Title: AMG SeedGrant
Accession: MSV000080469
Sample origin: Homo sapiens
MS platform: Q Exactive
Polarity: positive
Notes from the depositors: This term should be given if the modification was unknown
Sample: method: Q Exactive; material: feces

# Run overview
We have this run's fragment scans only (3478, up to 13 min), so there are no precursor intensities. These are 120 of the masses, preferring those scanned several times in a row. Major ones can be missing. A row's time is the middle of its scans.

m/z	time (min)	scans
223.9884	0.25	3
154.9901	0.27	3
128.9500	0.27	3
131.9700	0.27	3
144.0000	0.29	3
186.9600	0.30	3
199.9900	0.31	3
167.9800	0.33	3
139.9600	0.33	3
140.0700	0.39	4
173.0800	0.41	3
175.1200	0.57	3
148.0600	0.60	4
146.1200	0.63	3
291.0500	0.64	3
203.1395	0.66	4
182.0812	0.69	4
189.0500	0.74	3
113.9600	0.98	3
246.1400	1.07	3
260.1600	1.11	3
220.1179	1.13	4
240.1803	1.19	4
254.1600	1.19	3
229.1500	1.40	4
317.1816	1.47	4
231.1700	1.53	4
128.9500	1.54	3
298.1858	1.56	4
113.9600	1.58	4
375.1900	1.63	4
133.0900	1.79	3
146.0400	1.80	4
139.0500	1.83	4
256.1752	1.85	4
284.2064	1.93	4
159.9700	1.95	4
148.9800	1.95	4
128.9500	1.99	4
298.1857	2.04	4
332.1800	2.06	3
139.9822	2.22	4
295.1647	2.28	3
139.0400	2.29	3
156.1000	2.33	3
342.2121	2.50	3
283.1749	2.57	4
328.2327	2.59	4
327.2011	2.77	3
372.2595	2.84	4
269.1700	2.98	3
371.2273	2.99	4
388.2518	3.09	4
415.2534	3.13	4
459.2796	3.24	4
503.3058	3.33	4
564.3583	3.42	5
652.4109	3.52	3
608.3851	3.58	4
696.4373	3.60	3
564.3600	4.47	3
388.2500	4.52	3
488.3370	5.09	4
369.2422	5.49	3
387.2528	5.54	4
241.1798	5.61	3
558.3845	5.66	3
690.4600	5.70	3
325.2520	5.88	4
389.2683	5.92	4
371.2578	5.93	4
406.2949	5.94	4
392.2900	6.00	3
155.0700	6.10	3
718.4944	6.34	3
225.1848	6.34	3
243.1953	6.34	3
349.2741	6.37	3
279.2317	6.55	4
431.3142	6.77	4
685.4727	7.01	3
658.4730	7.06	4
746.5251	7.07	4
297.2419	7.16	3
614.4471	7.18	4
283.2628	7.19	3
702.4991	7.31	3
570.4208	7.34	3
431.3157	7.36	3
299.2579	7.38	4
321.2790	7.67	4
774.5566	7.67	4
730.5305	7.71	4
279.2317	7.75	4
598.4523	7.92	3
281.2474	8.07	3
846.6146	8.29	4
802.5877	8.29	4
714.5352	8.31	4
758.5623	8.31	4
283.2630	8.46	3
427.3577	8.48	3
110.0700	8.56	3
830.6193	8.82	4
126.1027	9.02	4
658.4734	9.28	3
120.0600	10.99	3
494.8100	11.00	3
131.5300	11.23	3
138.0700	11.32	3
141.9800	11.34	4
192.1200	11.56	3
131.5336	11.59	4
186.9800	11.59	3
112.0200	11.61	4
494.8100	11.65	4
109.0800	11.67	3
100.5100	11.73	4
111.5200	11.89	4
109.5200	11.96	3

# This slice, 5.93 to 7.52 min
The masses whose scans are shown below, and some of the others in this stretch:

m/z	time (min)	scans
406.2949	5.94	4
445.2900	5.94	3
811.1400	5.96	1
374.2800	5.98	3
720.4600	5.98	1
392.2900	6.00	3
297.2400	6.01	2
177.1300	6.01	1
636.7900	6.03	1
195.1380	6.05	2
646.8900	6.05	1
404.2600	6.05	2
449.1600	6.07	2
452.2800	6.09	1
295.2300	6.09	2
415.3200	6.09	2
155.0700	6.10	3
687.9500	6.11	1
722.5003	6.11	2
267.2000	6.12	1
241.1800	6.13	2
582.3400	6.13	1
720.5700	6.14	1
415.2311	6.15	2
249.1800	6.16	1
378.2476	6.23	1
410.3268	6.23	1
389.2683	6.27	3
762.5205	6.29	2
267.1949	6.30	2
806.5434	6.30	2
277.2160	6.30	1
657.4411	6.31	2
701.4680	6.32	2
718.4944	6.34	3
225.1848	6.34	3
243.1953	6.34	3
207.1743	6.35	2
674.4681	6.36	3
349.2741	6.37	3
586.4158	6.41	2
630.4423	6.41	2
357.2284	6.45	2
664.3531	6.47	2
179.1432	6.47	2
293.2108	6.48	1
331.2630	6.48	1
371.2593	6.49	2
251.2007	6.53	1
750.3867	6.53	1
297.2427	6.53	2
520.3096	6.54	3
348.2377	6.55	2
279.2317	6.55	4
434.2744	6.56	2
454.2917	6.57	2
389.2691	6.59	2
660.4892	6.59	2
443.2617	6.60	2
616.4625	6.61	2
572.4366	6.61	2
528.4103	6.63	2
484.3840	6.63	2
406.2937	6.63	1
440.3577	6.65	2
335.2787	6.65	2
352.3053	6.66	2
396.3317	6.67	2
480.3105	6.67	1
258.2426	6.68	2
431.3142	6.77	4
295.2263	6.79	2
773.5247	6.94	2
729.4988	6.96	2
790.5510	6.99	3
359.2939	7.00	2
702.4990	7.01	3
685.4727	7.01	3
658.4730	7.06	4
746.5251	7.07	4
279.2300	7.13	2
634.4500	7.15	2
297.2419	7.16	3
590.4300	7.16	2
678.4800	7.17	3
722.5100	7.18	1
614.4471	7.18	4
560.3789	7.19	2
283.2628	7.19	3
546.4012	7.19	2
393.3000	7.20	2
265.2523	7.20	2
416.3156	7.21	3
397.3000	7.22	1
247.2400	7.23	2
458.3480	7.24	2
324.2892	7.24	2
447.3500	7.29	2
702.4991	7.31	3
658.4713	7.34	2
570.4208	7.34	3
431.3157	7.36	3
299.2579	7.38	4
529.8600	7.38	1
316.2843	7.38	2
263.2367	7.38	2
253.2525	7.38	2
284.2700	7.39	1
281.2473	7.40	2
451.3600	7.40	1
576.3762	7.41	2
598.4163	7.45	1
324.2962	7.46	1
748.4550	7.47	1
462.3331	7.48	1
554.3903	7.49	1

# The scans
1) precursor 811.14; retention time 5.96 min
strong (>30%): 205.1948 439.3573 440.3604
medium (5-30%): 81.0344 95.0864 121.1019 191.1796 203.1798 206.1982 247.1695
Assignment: Fragments with one fitting formula: 121.1019 C9H13+, 95.0864 C7H11+. Formula: undetermined. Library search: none.

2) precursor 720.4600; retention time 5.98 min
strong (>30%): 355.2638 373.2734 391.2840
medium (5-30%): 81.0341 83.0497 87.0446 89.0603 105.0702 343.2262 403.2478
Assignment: Fragments with one fitting formula: 105.0702 C8H9+, 89.0603 C4H9O2+, 87.0446 C4H7O2+, 83.0497 C5H7O+, 81.0341 C5H5O+. Formula: undetermined. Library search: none.

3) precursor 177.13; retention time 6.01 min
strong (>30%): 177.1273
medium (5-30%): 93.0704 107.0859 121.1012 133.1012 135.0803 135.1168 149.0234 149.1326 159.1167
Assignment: Formula: undetermined. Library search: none.

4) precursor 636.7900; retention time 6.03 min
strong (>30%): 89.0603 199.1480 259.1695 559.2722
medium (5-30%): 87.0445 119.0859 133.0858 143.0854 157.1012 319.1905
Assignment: Fragments with one fitting formula: 157.1012 C12H13+, 143.0854 C11H11+, 119.0859 C9H11+, 89.0603 C4H9O2+, 87.0445 C4H7O2+. Formula: undetermined. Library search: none.

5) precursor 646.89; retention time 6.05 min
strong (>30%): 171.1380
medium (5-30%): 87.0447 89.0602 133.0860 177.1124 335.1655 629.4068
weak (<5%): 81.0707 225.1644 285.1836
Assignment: Fragments with one fitting formula: 89.0602 C4H9O2+, 87.0447 C4H7O2+. Formula: undetermined. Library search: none.

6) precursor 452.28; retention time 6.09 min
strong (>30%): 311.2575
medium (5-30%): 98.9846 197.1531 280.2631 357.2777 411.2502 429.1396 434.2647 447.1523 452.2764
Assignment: Formula: undetermined. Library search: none.

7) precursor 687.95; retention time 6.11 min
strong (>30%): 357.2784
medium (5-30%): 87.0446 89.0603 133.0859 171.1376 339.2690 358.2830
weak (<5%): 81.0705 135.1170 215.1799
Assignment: Fragments with one fitting formula: 89.0603 C4H9O2+, 87.0446 C4H7O2+. Formula: undetermined. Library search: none.

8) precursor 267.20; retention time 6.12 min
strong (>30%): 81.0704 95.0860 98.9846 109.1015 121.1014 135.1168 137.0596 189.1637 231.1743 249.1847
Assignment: Formula: undetermined. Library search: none.

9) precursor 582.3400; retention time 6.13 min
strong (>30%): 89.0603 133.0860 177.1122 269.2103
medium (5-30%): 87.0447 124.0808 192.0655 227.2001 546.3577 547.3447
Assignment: Fragments with one fitting formula: 89.0603 C4H9O2+, 87.0447 C4H7O2+. Formula: undetermined. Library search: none.

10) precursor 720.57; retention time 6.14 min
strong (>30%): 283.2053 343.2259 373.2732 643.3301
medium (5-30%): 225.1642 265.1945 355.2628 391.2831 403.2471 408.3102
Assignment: Formula: undetermined. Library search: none.

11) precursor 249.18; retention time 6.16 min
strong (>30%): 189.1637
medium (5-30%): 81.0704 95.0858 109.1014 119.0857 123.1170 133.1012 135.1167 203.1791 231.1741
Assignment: Formula: undetermined. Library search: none.

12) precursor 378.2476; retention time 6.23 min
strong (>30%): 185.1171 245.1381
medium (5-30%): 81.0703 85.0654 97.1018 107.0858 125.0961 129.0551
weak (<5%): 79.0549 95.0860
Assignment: Fragments with one fitting formula: 129.0551 C6H9O3+, 125.0961 C8H13O+, 107.0858 C8H11+, 97.1018 C7H13+, 85.0654 C5H9O+, 81.0703 C6H9+. Formula: undetermined. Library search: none.

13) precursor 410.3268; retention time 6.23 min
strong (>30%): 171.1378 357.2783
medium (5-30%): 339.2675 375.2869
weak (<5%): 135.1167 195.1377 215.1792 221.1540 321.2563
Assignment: C24H40O4, [M+NH4]+: Deoxycholic acid or an isomer (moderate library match). CC(CCC(=O)O)C1CCC2C3CCC4CC(O)CCC4(C)C3CC(O)C12C Ambiguous: ChenoDeoxyCholic acid (CC(CCC(=O)O)C1CCC2C3C(O)CC4CC(O)CCC4(C)C3CCC12C) fits too. Compound class: Lipids and lipid-like molecules / Steroids and steroid derivatives.
Peak formulas, by exact mass:
- 135.1167 = C10H15+
- 195.1377 = C12H19O2+
- 215.1792 = C16H23+
- 221.1540 = C14H21O2+ (loss of C10H23NO2)
- 321.2563 = C24H33+
- 339.2675 = C24H35O+
- 357.2783 = C24H37O2+ (loss of 2 H2O + NH3)

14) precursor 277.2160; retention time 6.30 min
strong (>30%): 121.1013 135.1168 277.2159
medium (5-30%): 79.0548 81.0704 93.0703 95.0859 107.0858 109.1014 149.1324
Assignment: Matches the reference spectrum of FA 18:3;O: C18H30O3, ion [M+H-H2O]+. Class: fatty acid.
Peak formulas, by exact mass:
- 79.0548 = C6H7+ (loss of C12H22O2)
- 81.0704 = C6H9+ (loss of C12H20O2)
- 93.0703 = C7H9+ (loss of C11H20O2)
- 95.0859 = C7H11+ (loss of C11H18O2)
- 107.0858 = C8H11+ (loss of C10H18O2)
- 109.1014 = C8H13+ (loss of C10H16O2)
- 121.1013 = C9H13+ (loss of C9H16O2)
- 135.1168 = C10H15+ (loss of C8H14O2)
- 149.1324 = C11H17+ (loss of C7H12O2)
- 277.2159 = C18H29O2+ precursor

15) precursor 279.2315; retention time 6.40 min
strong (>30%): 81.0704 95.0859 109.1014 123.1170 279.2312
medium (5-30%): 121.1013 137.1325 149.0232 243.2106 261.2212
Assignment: C18H30O2, [M+H]+: FA 18:3 or an isomer (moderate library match).
Peak formulas, by exact mass:
- 81.0704 = C6H9+ (loss of C12H22O2)
- 95.0859 = C7H11+ (loss of C11H20O2)
- 109.1014 = C8H13+ (loss of C10H18O2)
- 121.1013 = C9H13+ (loss of C9H18O2)
- 123.1170 = C9H15+ (loss of C9H16O2)
- 137.1325 = C10H17+ (loss of C8H14O2)
- 243.2106 = C18H27+ (loss of 2 H2O)
- 261.2212 = C18H29O+ (loss of H2O)
- 279.2312 = C18H31O2+ precursor

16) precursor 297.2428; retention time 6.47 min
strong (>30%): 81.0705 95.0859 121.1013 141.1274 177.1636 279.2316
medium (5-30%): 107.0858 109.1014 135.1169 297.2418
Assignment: [M+H]+ of C18H32O3. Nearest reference: FA 18:2;O; the fit is partial. The places of the oxygens and of any double bond are not determined.
Peak formulas, by exact mass:
- 81.0705 = C6H9+
- 95.0859 = C7H11+
- 107.0858 = C8H11+ (loss of C10H22O3)
- 109.1014 = C8H13+ (loss of C10H20O3)
- 121.1013 = C9H13+ (loss of C9H20O3)
- 135.1169 = C10H15+ (loss of C8H18O3)
- 177.1636 = C13H21+ (loss of C5H12O3)
- 279.2316 = C18H31O2+ (loss of H2O)
- 297.2418 = C18H33O3+ precursor

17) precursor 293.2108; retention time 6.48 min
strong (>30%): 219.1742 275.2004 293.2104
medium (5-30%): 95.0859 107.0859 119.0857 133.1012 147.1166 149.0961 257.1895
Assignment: C18H32O5, seen as [M+H-2H2O]+: FA 18:2;O3. (fatty acid).
Peak formulas, by exact mass:
- 95.0859 = C7H11+ (loss of C11H18O3)
- 107.0859 = C8H11+ (loss of C10H18O3)
- 119.0857 = C9H11+ (loss of C9H18O3)
- 147.1166 = C11H15+ (loss of C7H14O3)
- 149.0961 = C10H13O+ (loss of C8H16O2)
- 257.1895 = C18H25O+ (loss of 2 H2O)
- 275.2004 = C18H27O2+ (loss of H2O)
- 293.2104 = C18H29O3+ precursor

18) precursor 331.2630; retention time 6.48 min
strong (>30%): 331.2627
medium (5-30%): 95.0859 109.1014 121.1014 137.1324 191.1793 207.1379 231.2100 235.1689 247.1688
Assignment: Tentative: FA 22:5 (C22H34O2, [M+H]+). Class: fatty acid.
Peak formulas, by exact mass:
- 95.0859 = C7H11+
- 109.1014 = C8H13+
- 121.1014 = C9H13+
- 137.1324 = C10H17+ (loss of C12H18O2)
- 207.1379 = C13H19O2+ (loss of C9H16)
- 235.1689 = C15H23O2+ (loss of C7H12)
- 247.1688 = C16H23O2+ (loss of C6H12)
- 331.2627 = C22H35O2+ precursor

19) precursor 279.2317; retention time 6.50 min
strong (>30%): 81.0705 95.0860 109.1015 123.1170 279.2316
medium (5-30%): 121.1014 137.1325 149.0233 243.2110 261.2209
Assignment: Comes out with scan 16, and the two masses fit one molecule, C18H32O3, as [M+H]+ there and [M+H-H2O]+ here. From this scan alone: C18H30O2, seen as [M+H]+: FA 18:3.
Peak formulas, by exact mass:
- 81.0705 = C6H9+ (loss of C12H22O2)
- 95.0860 = C7H11+ (loss of C11H20O2)
- 109.1015 = C8H13+ (loss of C10H18O2)
- 121.1014 = C9H13+ (loss of C9H18O2)
- 123.1170 = C9H15+ (loss of C9H16O2)
- 137.1325 = C10H17+ (loss of C8H14O2)
- 243.2110 = C18H27+ (loss of 2 H2O)
- 261.2209 = C18H29O+ (loss of H2O)
- 279.2316 = C18H31O2+ precursor

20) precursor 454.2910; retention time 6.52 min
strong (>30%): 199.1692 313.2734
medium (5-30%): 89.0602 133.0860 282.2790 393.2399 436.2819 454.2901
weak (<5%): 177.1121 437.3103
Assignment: Level 3: LPE 16:0 | C21H44NO7P | [M+H]+.
Peak formulas, by exact mass:
- 89.0602 = C4H9O2+
- 199.1692 = C12H23O2+
- 282.2790 = C18H36NO+ (loss of C3H9O6P)
- 313.2734 = C19H37O3+ (loss of C2H8NO4P)
- 393.2399 = C19H38O6P+ (loss of C2H7NO)
- 436.2819 = C21H43NO6P+ (loss of H2O)
- 454.2901 = C21H45NO7P+ precursor

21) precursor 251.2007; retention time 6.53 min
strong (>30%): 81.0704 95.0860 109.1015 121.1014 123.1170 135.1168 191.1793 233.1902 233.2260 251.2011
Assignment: C16H26O2, [M+H]+: Sclareolide or an isomer (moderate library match). CC1(C)CCCC2(C)C1CCC1(C)OC(=O)CC12. (Organoheterocyclic compounds / Naphthofurans).
Peak formulas, by exact mass:
- 81.0704 = C6H9+ (loss of C10H18O2)
- 95.0860 = C7H11+ (loss of C9H16O2)
- 109.1015 = C8H13+ (loss of C8H14O2)
- 121.1014 = C9H13+ (loss of C7H14O2)
- 123.1170 = C9H15+ (loss of C7H12O2)
- 135.1168 = C10H15+ (loss of C6H12O2)
- 191.1793 = C14H23+ (loss of C2H4O2)
- 233.1902 = C16H25O+ (loss of H2O)
- 251.2011 = C16H27O2+ precursor

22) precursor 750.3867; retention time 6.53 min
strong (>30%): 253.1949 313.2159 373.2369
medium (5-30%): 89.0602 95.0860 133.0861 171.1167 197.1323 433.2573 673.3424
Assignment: Fragments with one fitting formula: 171.1167 C13H15+, 95.0860 C7H11+, 89.0602 C4H9O2+. Formula: undetermined. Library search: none.

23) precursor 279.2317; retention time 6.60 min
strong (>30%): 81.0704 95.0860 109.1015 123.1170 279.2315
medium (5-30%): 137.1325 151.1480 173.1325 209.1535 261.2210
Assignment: Appears at about the same time as scan 16, and together they fit one molecule, C18H32O3, as [M+H]+ there and [M+H-H2O]+ here. From this scan alone: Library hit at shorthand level: FA 18:3 | C18H30O2 | [M+H]+. Double-bond position and branching are not determined. Compound class: fatty acid.
Peak formulas, by exact mass:
- 81.0704 = C6H9+ (loss of C12H22O2)
- 95.0860 = C7H11+ (loss of C11H20O2)
- 109.1015 = C8H13+ (loss of C10H18O2)
- 123.1170 = C9H15+ (loss of C9H16O2)
- 137.1325 = C10H17+ (loss of C8H14O2)
- 151.1480 = C11H19+ (loss of C7H12O2)
- 209.1535 = C13H21O2+ (loss of C5H10)
- 261.2210 = C18H29O+ (loss of H2O)
- 279.2315 = C18H31O2+ precursor

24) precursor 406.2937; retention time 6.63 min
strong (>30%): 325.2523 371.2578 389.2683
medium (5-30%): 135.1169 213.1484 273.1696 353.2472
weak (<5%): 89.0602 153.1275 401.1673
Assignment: Fragments with one fitting formula: 135.1169 C10H15+. Formula: undetermined. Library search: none.

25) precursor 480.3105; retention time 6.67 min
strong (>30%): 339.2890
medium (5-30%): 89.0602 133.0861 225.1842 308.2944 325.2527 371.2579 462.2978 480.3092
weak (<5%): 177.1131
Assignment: LPE 18:1, C23H46NO7P, [M+H]+; lysophosphatidylethanolamine by its class-specific fragments.
Peak formulas, by exact mass:
- 89.0602 = C4H9O2+
- 177.1131 = C8H17O4+
- 225.1842 = C14H25O2+
- 308.2944 = C20H38NO+ (loss of C3H9O6P)
- 339.2890 = C21H39O3+ (loss of C2H8NO4P)
- 462.2978 = C23H45NO6P+ (loss of H2O)
- 480.3092 = C23H47NO7P+ precursor

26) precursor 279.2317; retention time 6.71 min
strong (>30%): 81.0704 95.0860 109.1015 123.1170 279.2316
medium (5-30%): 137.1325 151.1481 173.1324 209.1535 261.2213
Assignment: This mass peaks at the same time as that of scan 16, and the two masses fit one molecule, C18H32O3, as [M+H]+ there and [M+H-H2O]+ here. From this scan alone: [M+H]+ of FA 18:3, C18H30O2; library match, given at the level the spectrum supports.
Peak formulas, by exact mass:
- 81.0704 = C6H9+ (loss of C12H22O2)
- 95.0860 = C7H11+ (loss of C11H20O2)
- 109.1015 = C8H13+ (loss of C10H18O2)
- 123.1170 = C9H15+ (loss of C9H16O2)
- 137.1325 = C10H17+ (loss of C8H14O2)
- 151.1481 = C11H19+ (loss of C7H12O2)
- 209.1535 = C13H21O2+ (loss of C5H10)
- 261.2213 = C18H29O+ (loss of H2O)
- 279.2316 = C18H31O2+ precursor

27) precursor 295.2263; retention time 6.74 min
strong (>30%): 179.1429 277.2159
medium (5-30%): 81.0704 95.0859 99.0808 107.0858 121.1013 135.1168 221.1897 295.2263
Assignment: [M+H]+ of FA 18:3;O, C18H30O3; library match, given at the level the spectrum supports. Belongs to fatty acid.
Peak formulas, by exact mass:
- 81.0704 = C6H9+
- 95.0859 = C7H11+
- 99.0808 = C6H11O+ (loss of C12H20O2)
- 107.0858 = C8H11+ (loss of C10H20O3)
- 121.1013 = C9H13+ (loss of C9H18O3)
- 135.1168 = C10H15+ (loss of C8H16O3)
- 179.1429 = C12H19O+ (loss of C6H12O2)
- 277.2159 = C18H29O2+ (loss of H2O)
- 295.2263 = C18H31O3+ precursor

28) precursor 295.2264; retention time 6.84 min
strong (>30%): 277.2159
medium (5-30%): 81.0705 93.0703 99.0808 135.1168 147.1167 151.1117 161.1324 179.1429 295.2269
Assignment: FA 18:3;O, C18H30O3, [M+H]+ (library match). Class: fatty acid.
Peak formulas, by exact mass:
- 81.0705 = C6H9+
- 93.0703 = C7H9+
- 99.0808 = C6H11O+ (loss of C12H20O2)
- 135.1168 = C10H15+ (loss of C8H16O3)
- 147.1167 = C11H15+ (loss of C7H16O3)
- 151.1117 = C10H15O+ (loss of C8H16O2)
- 161.1324 = C12H17+ (loss of C6H14O3)
- 179.1429 = C12H19O+ (loss of C6H12O2)
- 277.2159 = C18H29O2+ (loss of H2O)
- 295.2269 = C18H31O3+ precursor

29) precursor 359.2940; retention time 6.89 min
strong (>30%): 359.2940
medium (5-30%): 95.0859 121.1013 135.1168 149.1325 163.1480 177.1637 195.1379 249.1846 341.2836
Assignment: Level 2: Lithocholic acid | C24H40O3 | [M+H-H2O]+ | CC(CCC(=O)O)C1CCC2C3CCC4CC(O)CCC4(C)C3CCC12C.
Peak formulas, by exact mass:
- 95.0859 = C7H11+
- 121.1013 = C9H13+
- 135.1168 = C10H15+
- 149.1325 = C11H17+
- 163.1480 = C12H19+ (loss of C12H20O2)
- 177.1637 = C13H21+ (loss of C11H18O2)
- 195.1379 = C12H19O2+ (loss of C12H20)
- 249.1846 = C16H25O2+ (loss of C8H14)
- 341.2836 = C24H37O+ (loss of H2O)
- 359.2940 = C24H39O2+ precursor

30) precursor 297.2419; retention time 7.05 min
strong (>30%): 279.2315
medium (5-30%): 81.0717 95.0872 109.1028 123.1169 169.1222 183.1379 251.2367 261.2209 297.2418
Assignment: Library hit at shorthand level: FA 18:2;O | C18H32O3 | [M+H]+. Belongs to fatty acid.
Peak formulas, by exact mass:
- 123.1169 = C9H15+ (loss of C9H18O3)
- 251.2367 = C17H31O+ (loss of CH2O2)
- 261.2209 = C18H29O+ (loss of 2 H2O)
- 279.2315 = C18H31O2+ (loss of H2O)
- 297.2418 = C18H33O3+ precursor

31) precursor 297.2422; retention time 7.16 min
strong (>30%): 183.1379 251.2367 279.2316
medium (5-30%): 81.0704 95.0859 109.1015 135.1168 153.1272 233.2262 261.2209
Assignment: Tentative: FA 18:2;O (C18H32O3, [M+H]+).
Peak formulas, by exact mass:
- 81.0704 = C6H9+
- 95.0859 = C7H11+
- 109.1015 = C8H13+ (loss of C10H20O3)
- 135.1168 = C10H15+ (loss of C8H18O3)
- 153.1272 = C10H17O+ (loss of C8H16O2)
- 233.2262 = C17H29+ (loss of CH2O2 + H2O)
- 261.2209 = C18H29O+ (loss of 2 H2O)
- 279.2316 = C18H31O2+ (loss of H2O)

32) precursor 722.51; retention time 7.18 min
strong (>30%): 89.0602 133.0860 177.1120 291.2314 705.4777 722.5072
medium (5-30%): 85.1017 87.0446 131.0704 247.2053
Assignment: Fragments with one fitting formula: 131.0704 C6H11O3+, 89.0602 C4H9O2+, 87.0446 C4H7O2+, 85.1017 C6H13+. Formula: undetermined. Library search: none.

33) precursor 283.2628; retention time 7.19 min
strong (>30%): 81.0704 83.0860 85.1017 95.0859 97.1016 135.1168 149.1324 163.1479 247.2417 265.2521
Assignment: Lipid FA 18:1 (C18H34O2, [M+H]+), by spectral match. Compound class: fatty acid.
Peak formulas, by exact mass:
- 95.0859 = C7H11+ (loss of C11H24O2)
- 97.1016 = C7H13+ (loss of C11H22O2)
- 135.1168 = C10H15+
- 149.1324 = C11H17+
- 247.2417 = C18H31+ (loss of 2 H2O)
- 265.2521 = C18H33O+ (loss of H2O)

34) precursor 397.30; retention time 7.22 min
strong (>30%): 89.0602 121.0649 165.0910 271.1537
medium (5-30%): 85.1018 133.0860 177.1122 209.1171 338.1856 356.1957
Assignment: Fragments with one fitting formula: 121.0649 C8H9O+, 89.0602 C4H9O2+, 85.1018 C6H13+. Formula: undetermined. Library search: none.

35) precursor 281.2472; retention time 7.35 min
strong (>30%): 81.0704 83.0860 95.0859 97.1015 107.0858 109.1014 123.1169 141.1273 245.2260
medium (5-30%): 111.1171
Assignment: Formula only (level 4): C18H32O2, [M+H]+.
Peak formulas, by exact mass:
- 81.0704 = C6H9+
- 83.0860 = C6H11+ (loss of C12H22O2)
- 95.0859 = C7H11+ (loss of C11H22O2)
- 97.1015 = C7H13+ (loss of C11H20O2)
- 107.0858 = C8H11+ (loss of C10H22O2)
- 109.1014 = C8H13+ (loss of C10H20O2)
- 111.1171 = C8H15+ (loss of C10H18O2)
- 123.1169 = C9H15+ (loss of C9H18O2)
- 141.1273 = C9H17O+ (loss of C9H16O)
- 245.2260 = C18H29+ (loss of 2 H2O)

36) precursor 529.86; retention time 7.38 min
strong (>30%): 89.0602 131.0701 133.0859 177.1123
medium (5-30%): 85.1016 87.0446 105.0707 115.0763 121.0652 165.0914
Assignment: Fragments with one fitting formula: 121.0652 C8H9O+, 115.0763 C6H11O2+, 105.0707 C8H9+, 89.0602 C4H9O2+, 87.0446 C4H7O2+, 85.1016 C6H13+. Formula: undetermined. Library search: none.

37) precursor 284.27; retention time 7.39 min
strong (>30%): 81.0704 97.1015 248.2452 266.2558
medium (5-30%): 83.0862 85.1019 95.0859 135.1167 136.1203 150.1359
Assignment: Fragments with one fitting formula: 97.1015 C7H13+, 95.0859 C7H11+, 85.1019 C6H13+, 83.0862 C6H11+, 81.0704 C6H9+. Formula: undetermined. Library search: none.

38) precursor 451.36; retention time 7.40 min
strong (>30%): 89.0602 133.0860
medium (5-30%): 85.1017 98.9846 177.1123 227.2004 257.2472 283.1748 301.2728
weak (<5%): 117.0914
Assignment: Fragments with one fitting formula: 89.0602 C4H9O2+, 85.1017 C6H13+. Formula: undetermined. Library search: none.

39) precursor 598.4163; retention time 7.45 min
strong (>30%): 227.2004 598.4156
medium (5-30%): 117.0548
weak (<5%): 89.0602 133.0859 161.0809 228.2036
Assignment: Fragments with one fitting formula: 117.0548 C5H9O3+. Formula: undetermined. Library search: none.

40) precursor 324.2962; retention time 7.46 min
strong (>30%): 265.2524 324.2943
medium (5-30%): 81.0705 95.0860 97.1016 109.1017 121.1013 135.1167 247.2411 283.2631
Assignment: Fragments with one fitting formula: 121.1013 C9H13+, 109.1017 C8H13+, 97.1016 C7H13+, 95.0860 C7H11+, 81.0705 C6H9+. Formula: undetermined. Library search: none.

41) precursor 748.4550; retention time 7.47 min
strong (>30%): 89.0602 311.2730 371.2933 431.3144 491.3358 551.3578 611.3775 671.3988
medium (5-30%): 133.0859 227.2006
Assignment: Fragments with one fitting formula: 89.0602 C4H9O2+. Formula: undetermined. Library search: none.

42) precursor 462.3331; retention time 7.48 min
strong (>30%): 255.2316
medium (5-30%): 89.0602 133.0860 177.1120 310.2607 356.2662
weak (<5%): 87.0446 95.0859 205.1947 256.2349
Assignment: Fragments with one fitting formula: 89.0602 C4H9O2+. Formula: undetermined. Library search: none.

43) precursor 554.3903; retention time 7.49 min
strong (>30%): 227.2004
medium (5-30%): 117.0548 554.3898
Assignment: Fragments with one fitting formula: 117.0548 C5H9O3+. Formula: undetermined. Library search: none.

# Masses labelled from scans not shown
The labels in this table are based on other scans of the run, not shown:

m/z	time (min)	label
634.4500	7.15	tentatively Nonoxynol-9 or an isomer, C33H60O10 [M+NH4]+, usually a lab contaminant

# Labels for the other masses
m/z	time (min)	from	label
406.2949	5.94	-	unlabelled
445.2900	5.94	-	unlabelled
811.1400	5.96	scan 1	unlabelled
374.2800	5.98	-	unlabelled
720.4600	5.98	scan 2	unlabelled
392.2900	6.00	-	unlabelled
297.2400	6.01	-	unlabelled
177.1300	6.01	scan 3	unlabelled
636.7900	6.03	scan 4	unlabelled
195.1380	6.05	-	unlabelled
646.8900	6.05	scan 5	unlabelled
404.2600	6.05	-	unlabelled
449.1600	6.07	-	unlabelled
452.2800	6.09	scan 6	unlabelled
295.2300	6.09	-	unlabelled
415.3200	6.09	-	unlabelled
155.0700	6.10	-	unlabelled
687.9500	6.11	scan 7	unlabelled
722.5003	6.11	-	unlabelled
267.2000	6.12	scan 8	unlabelled
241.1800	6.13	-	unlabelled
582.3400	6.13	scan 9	unlabelled
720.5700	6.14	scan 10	unlabelled
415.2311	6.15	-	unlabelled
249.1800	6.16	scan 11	unlabelled
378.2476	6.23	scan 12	unlabelled
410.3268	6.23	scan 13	tentatively Deoxycholic acid or an isomer, C24H40O4 [M+NH4]+
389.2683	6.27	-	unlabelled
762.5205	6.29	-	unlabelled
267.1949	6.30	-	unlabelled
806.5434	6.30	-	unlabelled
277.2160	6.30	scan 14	putatively FA 18:3;O, C18H30O3 [M+H-H2O]+
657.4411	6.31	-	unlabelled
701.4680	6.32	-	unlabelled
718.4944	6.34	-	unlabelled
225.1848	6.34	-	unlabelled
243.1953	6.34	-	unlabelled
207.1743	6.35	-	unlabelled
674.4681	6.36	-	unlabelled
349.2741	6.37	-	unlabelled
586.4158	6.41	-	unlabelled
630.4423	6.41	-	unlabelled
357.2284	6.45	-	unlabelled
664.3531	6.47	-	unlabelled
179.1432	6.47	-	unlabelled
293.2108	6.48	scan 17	putatively FA 18:2;O3, C18H32O5 [M+H-2H2O]+
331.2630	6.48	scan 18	tentatively FA 22:5 or an isomer, C22H34O2 [M+H]+
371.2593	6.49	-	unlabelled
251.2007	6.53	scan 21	tentatively Sclareolide or an isomer, C16H26O2 [M+H]+
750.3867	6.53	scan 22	unlabelled
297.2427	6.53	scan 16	tentatively FA 18:2;O or an isomer, C18H32O3 [M+H]+
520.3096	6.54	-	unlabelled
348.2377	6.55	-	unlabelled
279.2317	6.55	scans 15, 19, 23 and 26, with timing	putatively FA 18:3, C18H30O2 [M+H]+, though it may just be [M+H-H2O]+ of the molecule that gives 297.2427 (tentatively FA 18:2;O or an isomer)
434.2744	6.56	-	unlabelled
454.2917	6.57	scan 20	LPE 16:0, C21H44NO7P [M+H]+
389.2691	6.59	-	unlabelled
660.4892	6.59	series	likely a PEG-type polymer or detergent, in a series 44.026 Da apart in neutral mass
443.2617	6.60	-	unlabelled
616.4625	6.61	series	likely a PEG-type polymer or detergent, in a series 44.026 Da apart in neutral mass
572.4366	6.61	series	likely a PEG-type polymer or detergent, in a series 44.026 Da apart in neutral mass
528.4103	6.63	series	likely a PEG-type polymer or detergent, in a series 44.026 Da apart in neutral mass
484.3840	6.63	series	likely a PEG-type polymer or detergent, in a series 44.026 Da apart in neutral mass
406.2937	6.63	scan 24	unlabelled
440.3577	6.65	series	likely a PEG-type polymer or detergent, in a series 44.026 Da apart in neutral mass
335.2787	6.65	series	likely a PEG-type polymer or detergent, in a series 44.026 Da apart in neutral mass
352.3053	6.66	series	likely a PEG-type polymer or detergent, in a series 44.026 Da apart in neutral mass
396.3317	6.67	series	likely a PEG-type polymer or detergent, in a series 44.026 Da apart in neutral mass
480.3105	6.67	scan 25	LPE 18:1, C23H46NO7P [M+H]+
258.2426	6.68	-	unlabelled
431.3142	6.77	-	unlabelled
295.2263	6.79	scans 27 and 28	putatively FA 18:3;O, C18H30O3 [M+H]+
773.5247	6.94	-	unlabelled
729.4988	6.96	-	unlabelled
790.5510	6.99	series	likely a PEG-type polymer or detergent, in a series 44.026 Da apart in neutral mass
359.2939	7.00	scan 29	putatively Lithocholic acid, C24H40O3 [M+H-H2O]+
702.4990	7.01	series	likely a PEG-type polymer or detergent, in a series 44.026 Da apart in neutral mass
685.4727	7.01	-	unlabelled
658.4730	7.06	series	likely a PEG-type polymer or detergent, in a series 44.026 Da apart in neutral mass
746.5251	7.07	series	likely a PEG-type polymer or detergent, in a series 44.026 Da apart in neutral mass
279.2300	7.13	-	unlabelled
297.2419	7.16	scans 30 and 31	putatively FA 18:2;O, C18H32O3 [M+H]+
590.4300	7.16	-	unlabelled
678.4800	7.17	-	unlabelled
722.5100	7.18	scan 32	unlabelled
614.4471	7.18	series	likely a PEG-type polymer or detergent, in a series 44.026 Da apart in neutral mass
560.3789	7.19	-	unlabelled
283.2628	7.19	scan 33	putatively FA 18:1, C18H34O2 [M+H]+
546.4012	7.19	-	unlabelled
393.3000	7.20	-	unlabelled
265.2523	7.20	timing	probably [M+H-H2O]+ of the molecule that gives 283.2628 (putatively FA 18:1)
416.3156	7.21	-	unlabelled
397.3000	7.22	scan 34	unlabelled
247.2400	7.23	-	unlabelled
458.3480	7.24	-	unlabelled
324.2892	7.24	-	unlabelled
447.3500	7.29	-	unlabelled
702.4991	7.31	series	likely a PEG-type polymer or detergent, in a series 44.026 Da apart in neutral mass
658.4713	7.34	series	likely a PEG-type polymer or detergent, in a series 44.026 Da apart in neutral mass
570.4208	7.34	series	likely a PEG-type polymer or detergent, in a series 44.026 Da apart in neutral mass
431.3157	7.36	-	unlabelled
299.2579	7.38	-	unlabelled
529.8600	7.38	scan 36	unlabelled
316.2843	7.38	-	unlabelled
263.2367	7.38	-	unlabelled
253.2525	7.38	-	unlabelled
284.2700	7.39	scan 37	unlabelled
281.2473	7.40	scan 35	probably C18H32O2 [M+H]+
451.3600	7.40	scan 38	unlabelled
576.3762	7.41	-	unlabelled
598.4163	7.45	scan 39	unlabelled
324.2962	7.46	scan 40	unlabelled
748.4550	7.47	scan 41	unlabelled
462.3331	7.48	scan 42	unlabelled
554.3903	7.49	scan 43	unlabelled

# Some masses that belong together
- At 7.19 min, 2 masses probably come from one molecule, putatively FA 18:1 (C18H34O2): 283.2628 [M+H]+ and 265.2523 [M+H-H2O]+.